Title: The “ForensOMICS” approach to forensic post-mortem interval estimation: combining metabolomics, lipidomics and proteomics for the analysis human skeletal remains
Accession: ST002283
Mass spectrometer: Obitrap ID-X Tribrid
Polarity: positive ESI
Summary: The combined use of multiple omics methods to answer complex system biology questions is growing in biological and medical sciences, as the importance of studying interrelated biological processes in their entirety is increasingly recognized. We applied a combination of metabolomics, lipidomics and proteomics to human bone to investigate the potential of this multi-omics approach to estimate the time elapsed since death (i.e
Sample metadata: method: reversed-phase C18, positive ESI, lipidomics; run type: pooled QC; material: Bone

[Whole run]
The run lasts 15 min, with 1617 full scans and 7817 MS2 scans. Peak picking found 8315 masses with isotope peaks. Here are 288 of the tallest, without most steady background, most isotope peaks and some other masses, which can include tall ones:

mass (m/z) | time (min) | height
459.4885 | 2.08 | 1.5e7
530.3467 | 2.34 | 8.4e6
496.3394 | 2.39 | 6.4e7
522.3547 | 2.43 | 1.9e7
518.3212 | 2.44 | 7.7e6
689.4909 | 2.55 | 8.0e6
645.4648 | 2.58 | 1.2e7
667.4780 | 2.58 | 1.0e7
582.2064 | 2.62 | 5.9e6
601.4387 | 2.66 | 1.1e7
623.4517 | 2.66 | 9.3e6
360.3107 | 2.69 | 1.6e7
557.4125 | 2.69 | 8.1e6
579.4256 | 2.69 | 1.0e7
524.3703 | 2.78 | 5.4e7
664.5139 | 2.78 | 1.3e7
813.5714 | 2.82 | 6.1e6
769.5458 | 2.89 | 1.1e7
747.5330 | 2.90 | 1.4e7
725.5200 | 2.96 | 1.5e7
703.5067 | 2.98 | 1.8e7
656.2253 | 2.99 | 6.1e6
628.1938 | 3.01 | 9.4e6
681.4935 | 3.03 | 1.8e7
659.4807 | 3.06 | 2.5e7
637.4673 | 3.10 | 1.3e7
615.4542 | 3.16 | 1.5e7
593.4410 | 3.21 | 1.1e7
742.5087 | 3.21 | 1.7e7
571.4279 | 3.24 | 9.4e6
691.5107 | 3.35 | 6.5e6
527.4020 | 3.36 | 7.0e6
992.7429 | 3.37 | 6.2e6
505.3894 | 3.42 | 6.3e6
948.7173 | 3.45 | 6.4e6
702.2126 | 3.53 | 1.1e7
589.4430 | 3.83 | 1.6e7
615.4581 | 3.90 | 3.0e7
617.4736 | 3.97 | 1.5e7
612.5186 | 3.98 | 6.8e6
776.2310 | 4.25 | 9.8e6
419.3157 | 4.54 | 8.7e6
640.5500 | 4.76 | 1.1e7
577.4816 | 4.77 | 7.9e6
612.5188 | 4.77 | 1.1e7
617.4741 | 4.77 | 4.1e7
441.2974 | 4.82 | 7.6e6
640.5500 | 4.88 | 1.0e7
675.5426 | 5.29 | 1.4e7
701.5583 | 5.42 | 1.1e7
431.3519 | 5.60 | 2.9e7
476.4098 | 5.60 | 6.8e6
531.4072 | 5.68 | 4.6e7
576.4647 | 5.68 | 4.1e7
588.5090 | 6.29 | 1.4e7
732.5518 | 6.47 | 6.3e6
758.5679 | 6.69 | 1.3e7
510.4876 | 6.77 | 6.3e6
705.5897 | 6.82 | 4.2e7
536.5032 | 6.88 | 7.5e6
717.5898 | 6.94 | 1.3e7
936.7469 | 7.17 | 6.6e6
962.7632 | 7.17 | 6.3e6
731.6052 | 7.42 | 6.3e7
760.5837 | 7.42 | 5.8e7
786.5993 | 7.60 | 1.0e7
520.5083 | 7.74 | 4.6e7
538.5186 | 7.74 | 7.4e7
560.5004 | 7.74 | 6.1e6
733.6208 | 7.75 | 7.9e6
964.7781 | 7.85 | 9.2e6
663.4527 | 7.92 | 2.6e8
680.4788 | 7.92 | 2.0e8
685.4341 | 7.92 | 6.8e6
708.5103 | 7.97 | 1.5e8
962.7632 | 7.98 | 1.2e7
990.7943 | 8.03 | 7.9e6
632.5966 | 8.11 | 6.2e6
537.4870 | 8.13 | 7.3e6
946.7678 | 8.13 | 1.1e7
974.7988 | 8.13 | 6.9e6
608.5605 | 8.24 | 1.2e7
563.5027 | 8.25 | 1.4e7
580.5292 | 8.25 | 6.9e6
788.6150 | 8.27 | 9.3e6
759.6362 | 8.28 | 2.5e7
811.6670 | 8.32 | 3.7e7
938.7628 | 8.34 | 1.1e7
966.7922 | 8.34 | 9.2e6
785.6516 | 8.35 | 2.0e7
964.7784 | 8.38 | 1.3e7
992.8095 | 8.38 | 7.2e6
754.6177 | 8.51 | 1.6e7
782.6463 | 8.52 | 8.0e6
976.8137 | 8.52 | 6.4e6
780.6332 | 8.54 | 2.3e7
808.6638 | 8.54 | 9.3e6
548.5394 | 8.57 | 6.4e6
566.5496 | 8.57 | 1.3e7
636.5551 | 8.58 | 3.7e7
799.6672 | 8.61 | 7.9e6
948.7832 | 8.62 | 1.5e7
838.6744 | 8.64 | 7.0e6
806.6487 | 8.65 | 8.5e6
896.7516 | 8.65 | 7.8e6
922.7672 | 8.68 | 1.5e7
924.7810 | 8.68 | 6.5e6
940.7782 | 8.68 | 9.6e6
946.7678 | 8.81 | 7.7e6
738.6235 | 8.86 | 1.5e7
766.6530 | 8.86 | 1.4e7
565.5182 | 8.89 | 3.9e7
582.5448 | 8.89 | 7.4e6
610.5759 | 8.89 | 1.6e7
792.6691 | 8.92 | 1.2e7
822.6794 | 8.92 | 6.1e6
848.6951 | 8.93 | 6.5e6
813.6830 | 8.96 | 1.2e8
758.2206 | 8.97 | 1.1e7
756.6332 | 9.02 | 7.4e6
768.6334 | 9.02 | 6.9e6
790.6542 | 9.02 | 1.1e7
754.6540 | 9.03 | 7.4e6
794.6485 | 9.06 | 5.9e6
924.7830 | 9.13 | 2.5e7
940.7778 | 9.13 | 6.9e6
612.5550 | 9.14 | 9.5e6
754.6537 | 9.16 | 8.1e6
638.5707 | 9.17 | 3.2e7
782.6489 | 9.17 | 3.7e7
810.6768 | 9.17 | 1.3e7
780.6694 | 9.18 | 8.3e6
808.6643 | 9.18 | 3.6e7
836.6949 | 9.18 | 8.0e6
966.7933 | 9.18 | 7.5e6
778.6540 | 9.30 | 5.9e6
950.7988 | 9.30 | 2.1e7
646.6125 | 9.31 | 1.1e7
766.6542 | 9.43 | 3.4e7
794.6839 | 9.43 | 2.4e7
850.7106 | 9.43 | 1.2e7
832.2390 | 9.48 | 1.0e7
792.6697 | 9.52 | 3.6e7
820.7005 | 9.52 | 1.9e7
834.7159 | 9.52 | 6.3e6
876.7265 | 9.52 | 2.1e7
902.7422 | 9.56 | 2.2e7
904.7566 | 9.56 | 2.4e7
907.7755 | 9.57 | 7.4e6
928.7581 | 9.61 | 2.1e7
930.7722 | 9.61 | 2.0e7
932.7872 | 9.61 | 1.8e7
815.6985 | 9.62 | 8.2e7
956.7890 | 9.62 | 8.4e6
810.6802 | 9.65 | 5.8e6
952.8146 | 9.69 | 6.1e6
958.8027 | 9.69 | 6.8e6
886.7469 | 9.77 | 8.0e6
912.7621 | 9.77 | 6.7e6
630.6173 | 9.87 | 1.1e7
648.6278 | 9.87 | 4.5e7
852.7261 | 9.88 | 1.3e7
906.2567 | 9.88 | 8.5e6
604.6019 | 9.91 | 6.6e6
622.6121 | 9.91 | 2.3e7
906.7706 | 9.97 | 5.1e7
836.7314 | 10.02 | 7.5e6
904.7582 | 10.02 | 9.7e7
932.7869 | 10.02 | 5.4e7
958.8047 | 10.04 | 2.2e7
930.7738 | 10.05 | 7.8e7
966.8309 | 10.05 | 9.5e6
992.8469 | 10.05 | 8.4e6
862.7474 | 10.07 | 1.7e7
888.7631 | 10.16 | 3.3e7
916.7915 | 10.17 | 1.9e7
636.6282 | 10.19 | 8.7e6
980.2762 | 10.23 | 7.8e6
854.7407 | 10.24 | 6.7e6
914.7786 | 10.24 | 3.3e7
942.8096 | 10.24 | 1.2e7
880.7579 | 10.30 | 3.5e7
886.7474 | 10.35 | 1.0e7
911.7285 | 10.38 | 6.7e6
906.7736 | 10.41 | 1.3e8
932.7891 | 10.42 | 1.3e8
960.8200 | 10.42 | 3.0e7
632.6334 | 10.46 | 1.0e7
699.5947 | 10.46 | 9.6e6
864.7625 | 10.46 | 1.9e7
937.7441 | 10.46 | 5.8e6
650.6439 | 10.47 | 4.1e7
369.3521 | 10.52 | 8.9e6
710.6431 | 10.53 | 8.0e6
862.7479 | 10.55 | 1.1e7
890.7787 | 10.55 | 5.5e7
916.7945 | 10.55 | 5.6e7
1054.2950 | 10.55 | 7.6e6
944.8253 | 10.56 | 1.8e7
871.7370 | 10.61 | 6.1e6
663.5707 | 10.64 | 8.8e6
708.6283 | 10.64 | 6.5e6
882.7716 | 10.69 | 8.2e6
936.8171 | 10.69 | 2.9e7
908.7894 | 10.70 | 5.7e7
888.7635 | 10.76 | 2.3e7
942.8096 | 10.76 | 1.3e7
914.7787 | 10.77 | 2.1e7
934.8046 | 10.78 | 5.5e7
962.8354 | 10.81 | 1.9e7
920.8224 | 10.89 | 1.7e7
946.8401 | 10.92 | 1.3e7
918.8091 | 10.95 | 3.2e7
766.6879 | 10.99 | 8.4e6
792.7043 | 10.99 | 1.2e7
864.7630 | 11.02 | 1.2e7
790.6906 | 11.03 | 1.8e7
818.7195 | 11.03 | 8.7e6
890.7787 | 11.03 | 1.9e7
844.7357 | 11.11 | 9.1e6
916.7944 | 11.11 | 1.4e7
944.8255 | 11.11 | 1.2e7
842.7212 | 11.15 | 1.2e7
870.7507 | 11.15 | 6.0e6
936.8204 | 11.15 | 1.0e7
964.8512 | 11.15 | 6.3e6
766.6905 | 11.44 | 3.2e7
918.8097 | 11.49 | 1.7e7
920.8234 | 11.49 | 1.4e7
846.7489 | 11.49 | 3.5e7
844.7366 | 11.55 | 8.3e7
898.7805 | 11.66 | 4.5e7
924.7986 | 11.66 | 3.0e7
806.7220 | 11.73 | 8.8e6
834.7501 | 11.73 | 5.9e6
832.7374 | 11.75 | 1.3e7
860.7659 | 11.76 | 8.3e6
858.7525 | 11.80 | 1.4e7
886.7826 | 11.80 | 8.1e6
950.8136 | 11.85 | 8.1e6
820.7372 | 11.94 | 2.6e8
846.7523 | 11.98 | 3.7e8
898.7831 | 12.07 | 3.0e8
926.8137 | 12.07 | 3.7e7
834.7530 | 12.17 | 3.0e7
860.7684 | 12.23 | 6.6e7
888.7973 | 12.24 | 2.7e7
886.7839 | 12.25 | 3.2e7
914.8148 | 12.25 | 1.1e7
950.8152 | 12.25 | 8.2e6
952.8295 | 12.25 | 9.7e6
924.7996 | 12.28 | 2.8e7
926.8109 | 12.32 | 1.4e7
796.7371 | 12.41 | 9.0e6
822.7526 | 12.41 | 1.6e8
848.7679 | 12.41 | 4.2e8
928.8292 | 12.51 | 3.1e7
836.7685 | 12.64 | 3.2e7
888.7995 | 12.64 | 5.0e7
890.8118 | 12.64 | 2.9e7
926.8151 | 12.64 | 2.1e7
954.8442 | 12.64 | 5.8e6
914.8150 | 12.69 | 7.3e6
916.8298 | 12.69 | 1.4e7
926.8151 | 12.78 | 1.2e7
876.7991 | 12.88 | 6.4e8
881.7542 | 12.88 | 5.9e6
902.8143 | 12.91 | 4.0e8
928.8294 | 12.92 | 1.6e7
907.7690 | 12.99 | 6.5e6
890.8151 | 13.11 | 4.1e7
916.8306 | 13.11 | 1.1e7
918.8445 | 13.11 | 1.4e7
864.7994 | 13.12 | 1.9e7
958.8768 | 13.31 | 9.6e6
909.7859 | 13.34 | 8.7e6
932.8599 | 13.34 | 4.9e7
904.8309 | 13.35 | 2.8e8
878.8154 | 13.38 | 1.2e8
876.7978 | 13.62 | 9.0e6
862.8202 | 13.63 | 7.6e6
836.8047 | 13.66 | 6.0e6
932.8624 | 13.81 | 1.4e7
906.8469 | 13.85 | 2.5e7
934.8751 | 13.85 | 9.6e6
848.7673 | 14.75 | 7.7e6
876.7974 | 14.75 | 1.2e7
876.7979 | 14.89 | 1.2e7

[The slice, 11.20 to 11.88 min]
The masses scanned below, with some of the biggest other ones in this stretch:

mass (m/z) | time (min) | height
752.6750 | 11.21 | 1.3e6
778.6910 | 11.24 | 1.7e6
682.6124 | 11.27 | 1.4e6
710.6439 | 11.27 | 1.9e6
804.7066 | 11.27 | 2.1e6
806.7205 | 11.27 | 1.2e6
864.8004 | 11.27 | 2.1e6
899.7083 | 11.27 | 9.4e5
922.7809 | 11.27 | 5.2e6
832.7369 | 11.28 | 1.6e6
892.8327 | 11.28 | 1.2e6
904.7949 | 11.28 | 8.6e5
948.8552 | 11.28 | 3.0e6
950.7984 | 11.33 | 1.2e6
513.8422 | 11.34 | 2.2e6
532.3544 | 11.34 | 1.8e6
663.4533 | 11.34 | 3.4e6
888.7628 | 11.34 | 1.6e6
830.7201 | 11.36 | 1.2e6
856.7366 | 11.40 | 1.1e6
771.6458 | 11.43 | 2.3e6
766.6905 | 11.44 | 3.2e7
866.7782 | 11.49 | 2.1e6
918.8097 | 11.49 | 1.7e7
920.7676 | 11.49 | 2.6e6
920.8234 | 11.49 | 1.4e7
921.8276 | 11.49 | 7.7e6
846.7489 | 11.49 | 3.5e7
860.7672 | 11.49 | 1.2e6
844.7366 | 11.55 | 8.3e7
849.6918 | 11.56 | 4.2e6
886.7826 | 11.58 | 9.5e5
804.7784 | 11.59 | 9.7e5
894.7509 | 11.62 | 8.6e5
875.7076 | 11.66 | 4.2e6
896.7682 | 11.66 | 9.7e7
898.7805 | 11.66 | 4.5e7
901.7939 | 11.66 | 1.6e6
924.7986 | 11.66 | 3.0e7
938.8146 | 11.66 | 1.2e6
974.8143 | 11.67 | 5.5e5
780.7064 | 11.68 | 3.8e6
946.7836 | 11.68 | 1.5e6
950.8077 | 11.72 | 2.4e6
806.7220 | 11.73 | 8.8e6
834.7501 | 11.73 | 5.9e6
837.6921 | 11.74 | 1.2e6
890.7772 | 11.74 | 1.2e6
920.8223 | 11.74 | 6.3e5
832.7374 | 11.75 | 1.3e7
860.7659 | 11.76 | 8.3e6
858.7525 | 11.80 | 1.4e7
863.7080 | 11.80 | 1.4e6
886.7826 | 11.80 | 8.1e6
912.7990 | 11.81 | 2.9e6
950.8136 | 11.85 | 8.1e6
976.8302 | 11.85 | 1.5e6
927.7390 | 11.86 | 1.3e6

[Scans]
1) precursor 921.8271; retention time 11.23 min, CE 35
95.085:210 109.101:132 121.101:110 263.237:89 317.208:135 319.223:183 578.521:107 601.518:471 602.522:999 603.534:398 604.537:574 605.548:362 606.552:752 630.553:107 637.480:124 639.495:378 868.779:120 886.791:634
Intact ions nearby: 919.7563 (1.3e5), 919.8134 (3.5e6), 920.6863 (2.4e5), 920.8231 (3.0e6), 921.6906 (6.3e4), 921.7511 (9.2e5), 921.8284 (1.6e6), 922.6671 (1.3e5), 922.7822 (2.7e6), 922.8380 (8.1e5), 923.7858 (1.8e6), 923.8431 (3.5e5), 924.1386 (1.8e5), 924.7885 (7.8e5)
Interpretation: The ion is C57H110NO7+. The selected precursor is its M+1 isotope peak.

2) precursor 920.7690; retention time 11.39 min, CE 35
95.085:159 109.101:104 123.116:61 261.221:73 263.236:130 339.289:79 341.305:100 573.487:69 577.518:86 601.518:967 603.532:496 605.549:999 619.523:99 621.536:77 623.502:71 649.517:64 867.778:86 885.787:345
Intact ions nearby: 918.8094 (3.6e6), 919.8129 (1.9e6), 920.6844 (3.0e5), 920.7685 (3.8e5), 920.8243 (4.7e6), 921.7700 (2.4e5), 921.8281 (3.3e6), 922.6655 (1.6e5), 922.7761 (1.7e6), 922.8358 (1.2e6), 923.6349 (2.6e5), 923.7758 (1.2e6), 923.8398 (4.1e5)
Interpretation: Ion formula probably C59H102NO6+.
Assigned peaks: 649.517: C43H69O4+; 623.502: C41H67O4+; 605.549: C39H73O4+; 603.532: C39H71O4+; 601.518: C39H69O4+; 577.518: C37H69O4+; 573.487: C37H65O4+; 341.305: C21H41O3+; 339.289: C21H39O3+; 263.236: C18H31O+; 261.221: C18H29O+; 123.116: C9H15+; 109.101: C8H13+; 95.085: C7H11+

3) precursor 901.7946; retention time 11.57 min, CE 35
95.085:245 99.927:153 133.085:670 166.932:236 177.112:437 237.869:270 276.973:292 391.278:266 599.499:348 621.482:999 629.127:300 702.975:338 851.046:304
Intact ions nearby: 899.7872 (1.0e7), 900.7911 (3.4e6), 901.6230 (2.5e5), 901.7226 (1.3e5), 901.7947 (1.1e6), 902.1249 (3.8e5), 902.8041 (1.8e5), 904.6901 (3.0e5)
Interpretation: Ion formula probably C56H105N2O6+. This ion alone may not settle the call. Confidence 0.70.
Assigned peaks: 621.482: C36H65N2O6+; 599.499: C34H67N2O6+; 391.278: C19H39N2O6+; 95.085: C7H11+

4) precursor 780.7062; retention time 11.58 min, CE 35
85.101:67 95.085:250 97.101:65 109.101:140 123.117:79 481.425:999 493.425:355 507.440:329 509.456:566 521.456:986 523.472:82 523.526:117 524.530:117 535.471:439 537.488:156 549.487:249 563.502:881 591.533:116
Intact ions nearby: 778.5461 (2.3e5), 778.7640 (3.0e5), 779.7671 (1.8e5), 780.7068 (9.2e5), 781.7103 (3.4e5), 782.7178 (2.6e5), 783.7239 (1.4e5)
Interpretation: triacylglycerol; TG 45:1; C48H90O6; [M+NH4]+. Only the total of carbons and double bonds is known.
Assigned peaks: 591.533: C38H71O4+ (C10H23NO2 lost); 563.502: C36H67O4+; 549.487: C35H65O4+; 537.488: C34H65O4+; 535.471: C34H63O4+; 523.472: C33H63O4+; 521.456: C33H61O4+; 509.456: C32H61O4+; 507.440: C32H59O4+; 493.425: C31H57O4+; 481.425: C30H57O4+; 123.117: C9H15+; 109.101: C8H13+; 97.101: C7H13+; 95.085: C7H11+; 85.101: C6H13+

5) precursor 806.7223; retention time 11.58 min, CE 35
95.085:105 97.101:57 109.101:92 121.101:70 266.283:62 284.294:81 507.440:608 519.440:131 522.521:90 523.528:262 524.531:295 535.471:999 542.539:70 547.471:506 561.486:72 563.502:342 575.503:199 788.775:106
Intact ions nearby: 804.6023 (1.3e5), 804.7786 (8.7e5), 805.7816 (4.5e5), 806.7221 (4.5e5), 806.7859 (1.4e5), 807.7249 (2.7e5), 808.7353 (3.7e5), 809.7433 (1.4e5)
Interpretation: Level 3: TG 47:2 | C50H92O6 | [M+NH4]+. Only the total of carbons and double bonds is known.
Assigned peaks: 575.503: C37H67O4+; 563.502: C36H67O4+; 561.486: C36H65O4+; 547.471: C35H63O4+; 535.471: C34H63O4+; 524.531: C38H68+•; 522.521: C34H68NO2+; 519.440: C33H59O4+; 507.440: C32H59O4+; 284.294: C18H38NO+; 266.283: C18H36N+; 121.101: C9H13+; 109.101: C8H13+; 97.101: C7H13+; 95.085: C7H11+

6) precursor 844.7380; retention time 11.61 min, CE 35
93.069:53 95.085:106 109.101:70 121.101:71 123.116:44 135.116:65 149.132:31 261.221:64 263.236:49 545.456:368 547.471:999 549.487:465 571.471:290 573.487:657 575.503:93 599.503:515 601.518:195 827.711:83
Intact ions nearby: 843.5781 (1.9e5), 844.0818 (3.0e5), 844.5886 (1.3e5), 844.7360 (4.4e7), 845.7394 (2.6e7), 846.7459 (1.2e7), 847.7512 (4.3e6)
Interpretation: triacylglycerol; TG 50:4; C53H94O6; [M+NH4]+. Only the total of carbons and double bonds is known.
Assigned peaks: 827.711: C53H95O6+ (NH3 lost); 601.518: C39H69O4+; 599.503: C39H67O4+; 575.503: C37H67O4+; 573.487: C37H65O4+; 571.471: C37H63O4+; 549.487: C35H65O4+; 547.471: C35H63O4+; 545.456: C35H61O4+; 263.236: C18H31O+; 261.221: C18H29O+; 135.116: C10H15+; 123.116: C9H15+; 121.101: C9H13+; 109.101: C8H13+; 95.085: C7H11+; 93.069: C7H9+

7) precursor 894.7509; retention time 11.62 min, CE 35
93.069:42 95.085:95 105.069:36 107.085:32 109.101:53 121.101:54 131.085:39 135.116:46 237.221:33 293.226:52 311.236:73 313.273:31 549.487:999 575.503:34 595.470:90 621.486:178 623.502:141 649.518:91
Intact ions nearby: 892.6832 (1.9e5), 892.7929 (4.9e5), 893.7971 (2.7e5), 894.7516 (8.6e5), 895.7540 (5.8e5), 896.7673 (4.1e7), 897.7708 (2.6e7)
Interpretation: Ion C57H100NO6+, likely [M+NH4]+ of C57H96O6; structure open. Confidence 0.97.
Assigned peaks: 649.518: C43H69O4+; 623.502: C41H67O4+; 621.486: C41H65O4+; 595.470: C39H63O4+; 549.487: C35H65O4+; 311.236: C22H31O+; 293.226: C22H29+; 135.116: C10H15+; 121.101: C9H13+; 109.101: C8H13+; 95.085: C7H11+; 93.069: C7H9+

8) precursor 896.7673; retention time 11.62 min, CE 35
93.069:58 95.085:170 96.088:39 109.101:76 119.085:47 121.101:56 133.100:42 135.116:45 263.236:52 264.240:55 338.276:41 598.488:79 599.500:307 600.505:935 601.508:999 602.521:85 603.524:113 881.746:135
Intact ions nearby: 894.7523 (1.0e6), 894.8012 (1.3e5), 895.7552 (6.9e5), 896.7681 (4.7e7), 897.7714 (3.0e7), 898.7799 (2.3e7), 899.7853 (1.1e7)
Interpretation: triacylglycerol; TG 54:6; C57H98O6; [M+NH4]+.
Assigned peaks: 881.746: C56H99NO6+•; 599.500: C39H67O4+; 263.236: C18H31O+; 135.116: C10H15+; 133.100: C10H13+; 121.101: C9H13+; 119.085: C9H11+; 109.101: C8H13+; 95.085: C7H11+; 93.069: C7H9+

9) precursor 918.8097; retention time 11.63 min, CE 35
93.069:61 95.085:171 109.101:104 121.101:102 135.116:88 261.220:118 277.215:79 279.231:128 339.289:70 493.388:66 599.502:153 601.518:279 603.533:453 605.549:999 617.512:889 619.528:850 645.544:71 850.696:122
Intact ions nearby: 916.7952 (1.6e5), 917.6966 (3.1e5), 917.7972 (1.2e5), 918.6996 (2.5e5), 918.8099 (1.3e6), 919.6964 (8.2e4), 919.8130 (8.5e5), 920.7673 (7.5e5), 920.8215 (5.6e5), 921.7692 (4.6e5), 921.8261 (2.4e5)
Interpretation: Ion C57H108NO7+, likely [M+NH4]+ of C57H104O7; structure open. Confidence 0.97.
Assigned peaks: 645.544: C41H73O5+; 619.528: C39H71O5+; 617.512: C39H69O5+; 605.549: C39H73O4+; 603.533: C39H71O4+; 601.518: C39H69O4+; 493.388: C30H53O5+; 339.289: C21H39O3+; 279.231: C18H31O2+; 277.215: C18H29O2+; 261.220: C18H29O+; 135.116: C10H15+; 121.101: C9H13+; 109.101: C8H13+; 95.085: C7H11+; 93.069: C7H9+

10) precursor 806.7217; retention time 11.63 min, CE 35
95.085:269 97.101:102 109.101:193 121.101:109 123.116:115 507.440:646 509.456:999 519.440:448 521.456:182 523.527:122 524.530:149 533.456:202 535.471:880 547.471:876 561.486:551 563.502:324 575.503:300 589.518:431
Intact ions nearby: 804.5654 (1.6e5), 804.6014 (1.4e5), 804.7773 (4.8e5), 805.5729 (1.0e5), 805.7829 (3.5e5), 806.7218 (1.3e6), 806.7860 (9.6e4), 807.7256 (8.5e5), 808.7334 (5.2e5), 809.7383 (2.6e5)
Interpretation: triacylglycerol; TG 47:2; C50H92O6; [M+NH4]+. Only the total of carbons and double bonds is known.
Assigned peaks: 589.518: C38H69O4+; 575.503: C37H67O4+; 563.502: C36H67O4+; 561.486: C36H65O4+; 547.471: C35H63O4+; 535.471: C34H63O4+; 533.456: C34H61O4+; 524.530: C38H68+•; 521.456: C33H61O4+; 519.440: C33H59O4+; 509.456: C32H61O4+; 507.440: C32H59O4+; 123.116: C9H15+; 121.101: C9H13+; 109.101: C8H13+; 97.101: C7H13+; 95.085: C7H11+

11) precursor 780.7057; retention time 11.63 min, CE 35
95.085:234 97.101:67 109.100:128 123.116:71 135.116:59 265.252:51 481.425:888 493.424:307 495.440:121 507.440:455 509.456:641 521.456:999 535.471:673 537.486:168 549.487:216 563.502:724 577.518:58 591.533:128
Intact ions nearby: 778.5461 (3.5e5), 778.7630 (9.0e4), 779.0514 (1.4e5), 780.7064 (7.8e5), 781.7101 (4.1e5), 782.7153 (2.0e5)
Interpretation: [M+NH4]+ of TG 45:1, C48H90O6 (rule-based lipid annotation).
Assigned peaks: 591.533: C38H71O4+ (C10H23NO2 lost); 577.518: C37H69O4+; 563.502: C36H67O4+; 549.487: C35H65O4+; 537.486: C34H65O4+; 535.471: C34H63O4+; 521.456: C33H61O4+; 509.456: C32H61O4+; 507.440: C32H59O4+; 495.440: C31H59O4+; 493.424: C31H57O4+; 481.425: C30H57O4+; 265.252: C18H33O+; 135.116: C10H15+; 123.116: C9H15+; 109.100: C8H13+; 97.101: C7H13+; 95.085: C7H11+

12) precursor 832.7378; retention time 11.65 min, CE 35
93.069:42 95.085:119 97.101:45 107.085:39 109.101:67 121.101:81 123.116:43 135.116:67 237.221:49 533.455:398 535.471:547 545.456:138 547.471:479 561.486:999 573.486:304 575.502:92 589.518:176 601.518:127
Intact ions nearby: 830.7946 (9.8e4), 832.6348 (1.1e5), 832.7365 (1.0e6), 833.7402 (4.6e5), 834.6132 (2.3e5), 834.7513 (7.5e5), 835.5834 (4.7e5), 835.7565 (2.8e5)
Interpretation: [M+NH4]+ of TG 49:3, C52H94O6 (rule-based lipid annotation). Only the total of carbons and double bonds is known.
Assigned peaks: 601.518: C39H69O4+; 589.518: C38H69O4+; 575.502: C37H67O4+; 573.486: C37H65O4+; 561.486: C36H65O4+; 547.471: C35H63O4+; 545.456: C35H61O4+; 535.471: C34H63O4+; 533.455: C34H61O4+; 237.221: C16H29O+; 135.116: C10H15+; 123.116: C9H15+; 121.101: C9H13+; 109.101: C8H13+; 97.101: C7H13+; 95.085: C7H11+; 93.069: C7H9+

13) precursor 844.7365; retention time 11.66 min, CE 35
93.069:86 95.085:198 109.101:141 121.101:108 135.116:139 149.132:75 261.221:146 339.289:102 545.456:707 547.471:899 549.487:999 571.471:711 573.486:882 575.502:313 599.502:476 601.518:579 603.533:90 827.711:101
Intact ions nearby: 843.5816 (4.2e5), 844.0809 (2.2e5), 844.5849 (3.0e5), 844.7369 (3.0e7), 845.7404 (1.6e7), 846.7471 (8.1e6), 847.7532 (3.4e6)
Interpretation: Lipid: TG 50:4 (C53H94O6, [M+NH4]+).
Assigned peaks: 827.711: C53H95O6+ (NH3 lost); 603.533: C39H71O4+; 601.518: C39H69O4+; 599.502: C39H67O4+; 575.502: C37H67O4+; 573.486: C37H65O4+; 571.471: C37H63O4+; 549.487: C35H65O4+; 547.471: C35H63O4+; 545.456: C35H61O4+; 339.289: C21H39O3+; 261.221: C18H29O+; 149.132: C11H17+; 135.116: C10H15+; 121.101: C9H13+; 109.101: C8H13+; 95.085: C7H11+; 93.069: C7H9+

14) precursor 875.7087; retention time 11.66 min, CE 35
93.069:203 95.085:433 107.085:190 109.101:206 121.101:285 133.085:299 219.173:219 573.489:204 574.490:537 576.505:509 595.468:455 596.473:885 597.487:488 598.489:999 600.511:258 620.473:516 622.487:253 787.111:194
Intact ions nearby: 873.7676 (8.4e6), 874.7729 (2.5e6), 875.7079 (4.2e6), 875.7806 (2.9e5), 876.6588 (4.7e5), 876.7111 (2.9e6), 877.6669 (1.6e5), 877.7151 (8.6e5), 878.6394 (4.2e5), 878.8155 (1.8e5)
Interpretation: Ion formula probably C55H96NaO6+.
Assigned peaks: 620.473: C39H65NaO4+•; 600.511: C39H68O4+•; 598.489: C37H67NaO4+•; 597.487: C39H65O4+; 595.468: C37H64NaO4+; 219.173: C15H23O+; 121.101: C9H13+; 109.101: C8H13+; 107.085: C8H11+; 95.085: C7H11+; 93.069: C7H9+

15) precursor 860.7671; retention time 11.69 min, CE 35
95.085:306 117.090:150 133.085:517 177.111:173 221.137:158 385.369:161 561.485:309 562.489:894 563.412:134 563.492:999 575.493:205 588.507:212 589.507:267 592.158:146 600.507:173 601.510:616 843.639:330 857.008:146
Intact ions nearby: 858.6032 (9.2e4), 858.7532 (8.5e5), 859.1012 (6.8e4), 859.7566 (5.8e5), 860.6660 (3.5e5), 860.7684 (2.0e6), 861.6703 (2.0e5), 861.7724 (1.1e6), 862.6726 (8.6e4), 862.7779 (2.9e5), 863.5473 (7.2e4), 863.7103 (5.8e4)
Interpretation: The ion is C54H102NO6+. A better scan would help confirm this.

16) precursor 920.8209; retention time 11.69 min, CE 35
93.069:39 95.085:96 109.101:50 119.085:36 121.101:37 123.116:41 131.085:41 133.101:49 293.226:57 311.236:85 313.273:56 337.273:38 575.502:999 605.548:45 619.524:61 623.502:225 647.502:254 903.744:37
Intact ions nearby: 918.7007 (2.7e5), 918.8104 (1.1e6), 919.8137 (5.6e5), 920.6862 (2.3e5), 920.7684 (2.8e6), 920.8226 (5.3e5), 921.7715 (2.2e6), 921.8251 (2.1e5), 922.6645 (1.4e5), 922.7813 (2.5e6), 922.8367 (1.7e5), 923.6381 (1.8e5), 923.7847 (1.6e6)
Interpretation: Ion C57H110NO7+, likely [M+NH4]+ of C57H106O7; structure open. Confidence 0.86. Likely class: Glycerolipids. The spectrum may be mixed.
Assigned peaks: 605.548: C39H73O4+; 575.502: C37H67O4+; 313.273: C19H37O3+; 311.236: C22H31O+; 293.226: C22H29+; 133.101: C10H13+; 131.085: C10H11+; 123.116: C9H15+; 109.101: C8H13+; 95.085: C7H11+

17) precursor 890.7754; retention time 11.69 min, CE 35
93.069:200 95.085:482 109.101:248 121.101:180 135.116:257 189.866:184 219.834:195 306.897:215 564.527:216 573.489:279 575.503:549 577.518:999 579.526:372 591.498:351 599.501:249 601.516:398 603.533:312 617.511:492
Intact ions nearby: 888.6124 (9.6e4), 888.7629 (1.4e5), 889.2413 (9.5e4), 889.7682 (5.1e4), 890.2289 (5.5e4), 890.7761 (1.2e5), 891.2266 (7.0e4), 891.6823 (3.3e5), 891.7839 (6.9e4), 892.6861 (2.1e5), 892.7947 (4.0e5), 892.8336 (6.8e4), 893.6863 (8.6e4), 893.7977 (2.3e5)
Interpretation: Ion C55H104NO7+, likely [M+NH4]+ of C55H100O7; structure open. A better scan would help confirm this. Confidence 0.92. The spectrum may be mixed.
Assigned peaks: 617.511: C39H69O5+; 603.533: C39H71O4+; 601.516: C39H69O4+; 591.498: C37H67O5+; 577.518: C37H69O4+; 575.503: C37H67O4+; 135.116: C10H15+; 121.101: C9H13+; 109.101: C8H13+; 95.085: C7H11+; 93.069: C7H9+

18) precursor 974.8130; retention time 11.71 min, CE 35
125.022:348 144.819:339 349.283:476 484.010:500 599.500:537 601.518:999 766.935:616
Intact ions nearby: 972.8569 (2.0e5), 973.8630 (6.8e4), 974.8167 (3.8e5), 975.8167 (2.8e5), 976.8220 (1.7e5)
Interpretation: Ion C63H108NO6+, likely [M+NH4]+ of C63H104O6; structure open.

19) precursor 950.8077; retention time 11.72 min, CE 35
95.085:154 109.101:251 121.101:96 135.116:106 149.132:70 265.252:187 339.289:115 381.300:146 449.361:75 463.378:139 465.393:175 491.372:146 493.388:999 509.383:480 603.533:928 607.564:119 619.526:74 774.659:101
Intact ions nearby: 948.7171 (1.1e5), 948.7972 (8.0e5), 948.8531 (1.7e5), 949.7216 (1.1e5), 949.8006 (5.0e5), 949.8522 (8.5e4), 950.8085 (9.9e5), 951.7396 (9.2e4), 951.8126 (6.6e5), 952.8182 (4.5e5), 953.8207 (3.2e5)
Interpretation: Ion formula probably C61H106NO6+.

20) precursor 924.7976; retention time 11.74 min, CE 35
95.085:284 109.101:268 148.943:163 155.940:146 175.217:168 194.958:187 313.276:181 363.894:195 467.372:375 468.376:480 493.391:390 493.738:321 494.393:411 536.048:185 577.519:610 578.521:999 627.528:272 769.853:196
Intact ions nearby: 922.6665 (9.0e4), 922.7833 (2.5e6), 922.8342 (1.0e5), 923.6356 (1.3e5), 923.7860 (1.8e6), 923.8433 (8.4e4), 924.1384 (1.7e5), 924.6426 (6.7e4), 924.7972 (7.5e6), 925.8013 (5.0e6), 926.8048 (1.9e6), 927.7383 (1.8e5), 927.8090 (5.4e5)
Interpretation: Ion formula probably C59H106NO6+.

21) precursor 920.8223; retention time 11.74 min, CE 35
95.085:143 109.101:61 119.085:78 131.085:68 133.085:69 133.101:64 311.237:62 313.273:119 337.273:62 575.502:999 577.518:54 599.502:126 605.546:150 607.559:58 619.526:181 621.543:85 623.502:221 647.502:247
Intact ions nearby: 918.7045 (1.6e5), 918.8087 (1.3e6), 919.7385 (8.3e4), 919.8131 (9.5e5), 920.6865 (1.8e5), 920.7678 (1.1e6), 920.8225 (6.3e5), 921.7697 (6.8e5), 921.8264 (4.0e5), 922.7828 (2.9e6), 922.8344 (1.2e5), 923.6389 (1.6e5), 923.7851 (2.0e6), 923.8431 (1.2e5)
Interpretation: Ion C57H110NO7+, likely [M+NH4]+ of C57H106O7; structure open. Confidence 0.86. The spectrum may be mixed.
Assigned peaks: 621.543: C39H73O5+; 619.526: C39H71O5+; 605.546: C39H73O4+; 577.518: C37H69O4+; 575.502: C37H67O4+; 337.273: C21H37O3+; 313.273: C19H37O3+; 311.237: C22H31O+; 133.101: C10H13+; 131.085: C10H11+; 119.085: C9H11+; 109.101: C8H13+; 95.085: C7H11+

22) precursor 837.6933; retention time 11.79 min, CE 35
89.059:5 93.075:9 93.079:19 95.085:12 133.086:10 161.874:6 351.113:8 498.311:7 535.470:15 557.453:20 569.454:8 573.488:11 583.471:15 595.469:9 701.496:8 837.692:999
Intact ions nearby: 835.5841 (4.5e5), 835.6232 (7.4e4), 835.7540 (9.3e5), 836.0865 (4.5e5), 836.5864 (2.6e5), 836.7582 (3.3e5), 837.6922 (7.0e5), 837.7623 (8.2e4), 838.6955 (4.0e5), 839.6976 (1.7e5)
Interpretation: Comes out with scan 12, and the two masses fit one molecule, C52H94O6, as [M+NH4]+ there and [M+Na]+ here. That would make the ion C52H94NaO6+.
Assigned peaks: 837.692: precursor; 595.469: C37H64NaO4+; 583.471: C38H63O4+; 573.488: C37H65O4+; 95.085: C7H11+

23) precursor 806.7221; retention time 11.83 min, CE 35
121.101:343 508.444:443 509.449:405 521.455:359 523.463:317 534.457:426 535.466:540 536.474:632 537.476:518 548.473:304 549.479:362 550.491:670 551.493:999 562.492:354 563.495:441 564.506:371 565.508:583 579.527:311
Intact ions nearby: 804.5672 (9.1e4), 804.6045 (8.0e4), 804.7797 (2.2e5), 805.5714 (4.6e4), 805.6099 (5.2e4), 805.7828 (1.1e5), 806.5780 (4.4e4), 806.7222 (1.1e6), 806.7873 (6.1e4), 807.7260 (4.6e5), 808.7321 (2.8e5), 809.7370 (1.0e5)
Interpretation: The ion is C50H96NO6+.

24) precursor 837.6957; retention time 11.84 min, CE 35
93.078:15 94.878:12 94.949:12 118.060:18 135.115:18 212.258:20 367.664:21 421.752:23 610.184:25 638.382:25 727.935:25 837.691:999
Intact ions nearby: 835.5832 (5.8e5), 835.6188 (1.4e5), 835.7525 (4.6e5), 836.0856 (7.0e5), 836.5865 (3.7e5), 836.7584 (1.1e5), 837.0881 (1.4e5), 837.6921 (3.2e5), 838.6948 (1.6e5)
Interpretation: Comes out with scan 12, and together they fit one molecule, C52H94O6, as [M+NH4]+ there and [M+Na]+ here. That would make the ion C52H94NaO6+.

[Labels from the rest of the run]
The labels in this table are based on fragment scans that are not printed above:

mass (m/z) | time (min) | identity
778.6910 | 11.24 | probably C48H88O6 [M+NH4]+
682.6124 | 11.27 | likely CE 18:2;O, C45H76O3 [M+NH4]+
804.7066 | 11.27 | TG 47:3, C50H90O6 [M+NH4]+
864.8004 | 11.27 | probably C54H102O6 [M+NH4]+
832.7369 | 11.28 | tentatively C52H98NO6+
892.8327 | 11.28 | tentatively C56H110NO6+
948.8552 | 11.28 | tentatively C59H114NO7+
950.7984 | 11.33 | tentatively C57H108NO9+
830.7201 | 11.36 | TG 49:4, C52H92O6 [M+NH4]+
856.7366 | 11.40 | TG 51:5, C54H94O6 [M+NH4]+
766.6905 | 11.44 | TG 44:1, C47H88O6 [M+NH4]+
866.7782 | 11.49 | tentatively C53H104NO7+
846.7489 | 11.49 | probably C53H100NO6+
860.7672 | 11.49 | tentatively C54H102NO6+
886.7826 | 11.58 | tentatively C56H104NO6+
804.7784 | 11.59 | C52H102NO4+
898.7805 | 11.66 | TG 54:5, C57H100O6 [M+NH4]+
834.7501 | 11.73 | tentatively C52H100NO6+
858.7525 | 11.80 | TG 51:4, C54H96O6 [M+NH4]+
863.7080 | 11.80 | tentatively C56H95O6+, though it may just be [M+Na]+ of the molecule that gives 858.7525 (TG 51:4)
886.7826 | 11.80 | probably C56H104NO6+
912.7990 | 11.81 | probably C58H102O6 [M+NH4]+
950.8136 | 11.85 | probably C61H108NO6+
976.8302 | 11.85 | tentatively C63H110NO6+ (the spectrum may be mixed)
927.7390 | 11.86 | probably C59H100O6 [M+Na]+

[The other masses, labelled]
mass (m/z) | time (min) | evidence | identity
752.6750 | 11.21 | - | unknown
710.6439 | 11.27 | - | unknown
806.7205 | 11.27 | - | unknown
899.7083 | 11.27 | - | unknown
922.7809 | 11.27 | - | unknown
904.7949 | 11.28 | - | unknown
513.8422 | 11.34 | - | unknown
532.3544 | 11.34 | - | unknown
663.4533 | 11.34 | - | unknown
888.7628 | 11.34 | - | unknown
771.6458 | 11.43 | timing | probably [M+Na]+ of the molecule that gives 766.6905 (TG 44:1)
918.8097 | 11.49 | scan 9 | probably C57H104O7 [M+NH4]+
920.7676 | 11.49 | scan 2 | tentatively C59H102NO6+
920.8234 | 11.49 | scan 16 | probably C57H106O7 [M+NH4]+ (the spectrum may be mixed)
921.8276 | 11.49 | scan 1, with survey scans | probably an isotope peak of 920.8234
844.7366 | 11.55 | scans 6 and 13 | TG 50:4, C53H94O6 [M+NH4]+
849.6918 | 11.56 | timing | probably [M+Na]+ of the molecule that gives 844.7366 (TG 50:4)
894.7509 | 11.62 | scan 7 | probably C57H96O6 [M+NH4]+
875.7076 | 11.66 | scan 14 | tentatively C55H96NaO6+
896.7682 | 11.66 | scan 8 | TG 54:6, C57H98O6 [M+NH4]+
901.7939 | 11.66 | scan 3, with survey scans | probably an isotope peak of 898.7805, and not the ion that its scan alone suggests
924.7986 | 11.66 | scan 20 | tentatively C59H106NO6+
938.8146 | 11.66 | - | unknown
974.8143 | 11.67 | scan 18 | probably C63H104O6 [M+NH4]+
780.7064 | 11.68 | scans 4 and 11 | TG 45:1, C48H90O6 [M+NH4]+
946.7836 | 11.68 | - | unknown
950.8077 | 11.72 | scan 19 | perhaps an isotope peak of C61H106NO6+
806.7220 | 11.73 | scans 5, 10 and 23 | TG 47:2, C50H92O6 [M+NH4]+
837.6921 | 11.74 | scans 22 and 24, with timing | probably [M+Na]+ of the molecule that gives 832.7374 (TG 49:3)
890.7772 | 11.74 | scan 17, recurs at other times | probably C55H100O7 [M+NH4]+ (the spectrum may be mixed) (perhaps background, or a peak's tail)
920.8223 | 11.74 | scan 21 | probably C57H106O7 [M+NH4]+ (the spectrum may be mixed)
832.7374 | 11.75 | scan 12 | TG 49:3, C52H94O6 [M+NH4]+
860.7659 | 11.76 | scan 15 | probably C54H102NO6+

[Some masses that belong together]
- At 11.44 min, 2 masses probably come from one molecule, TG 44:1 (C47H88O6): 766.6905 [M+NH4]+ and 771.6458 [M+Na]+.
- At 11.55 min, 2 masses probably come from one molecule, TG 50:4 (C53H94O6): 844.7366 [M+NH4]+ and 849.6918 [M+Na]+.
- At 11.75 min, 2 masses probably come from one molecule, TG 49:3 (C52H94O6): 832.7374 [M+NH4]+ and 837.6921 [M+Na]+.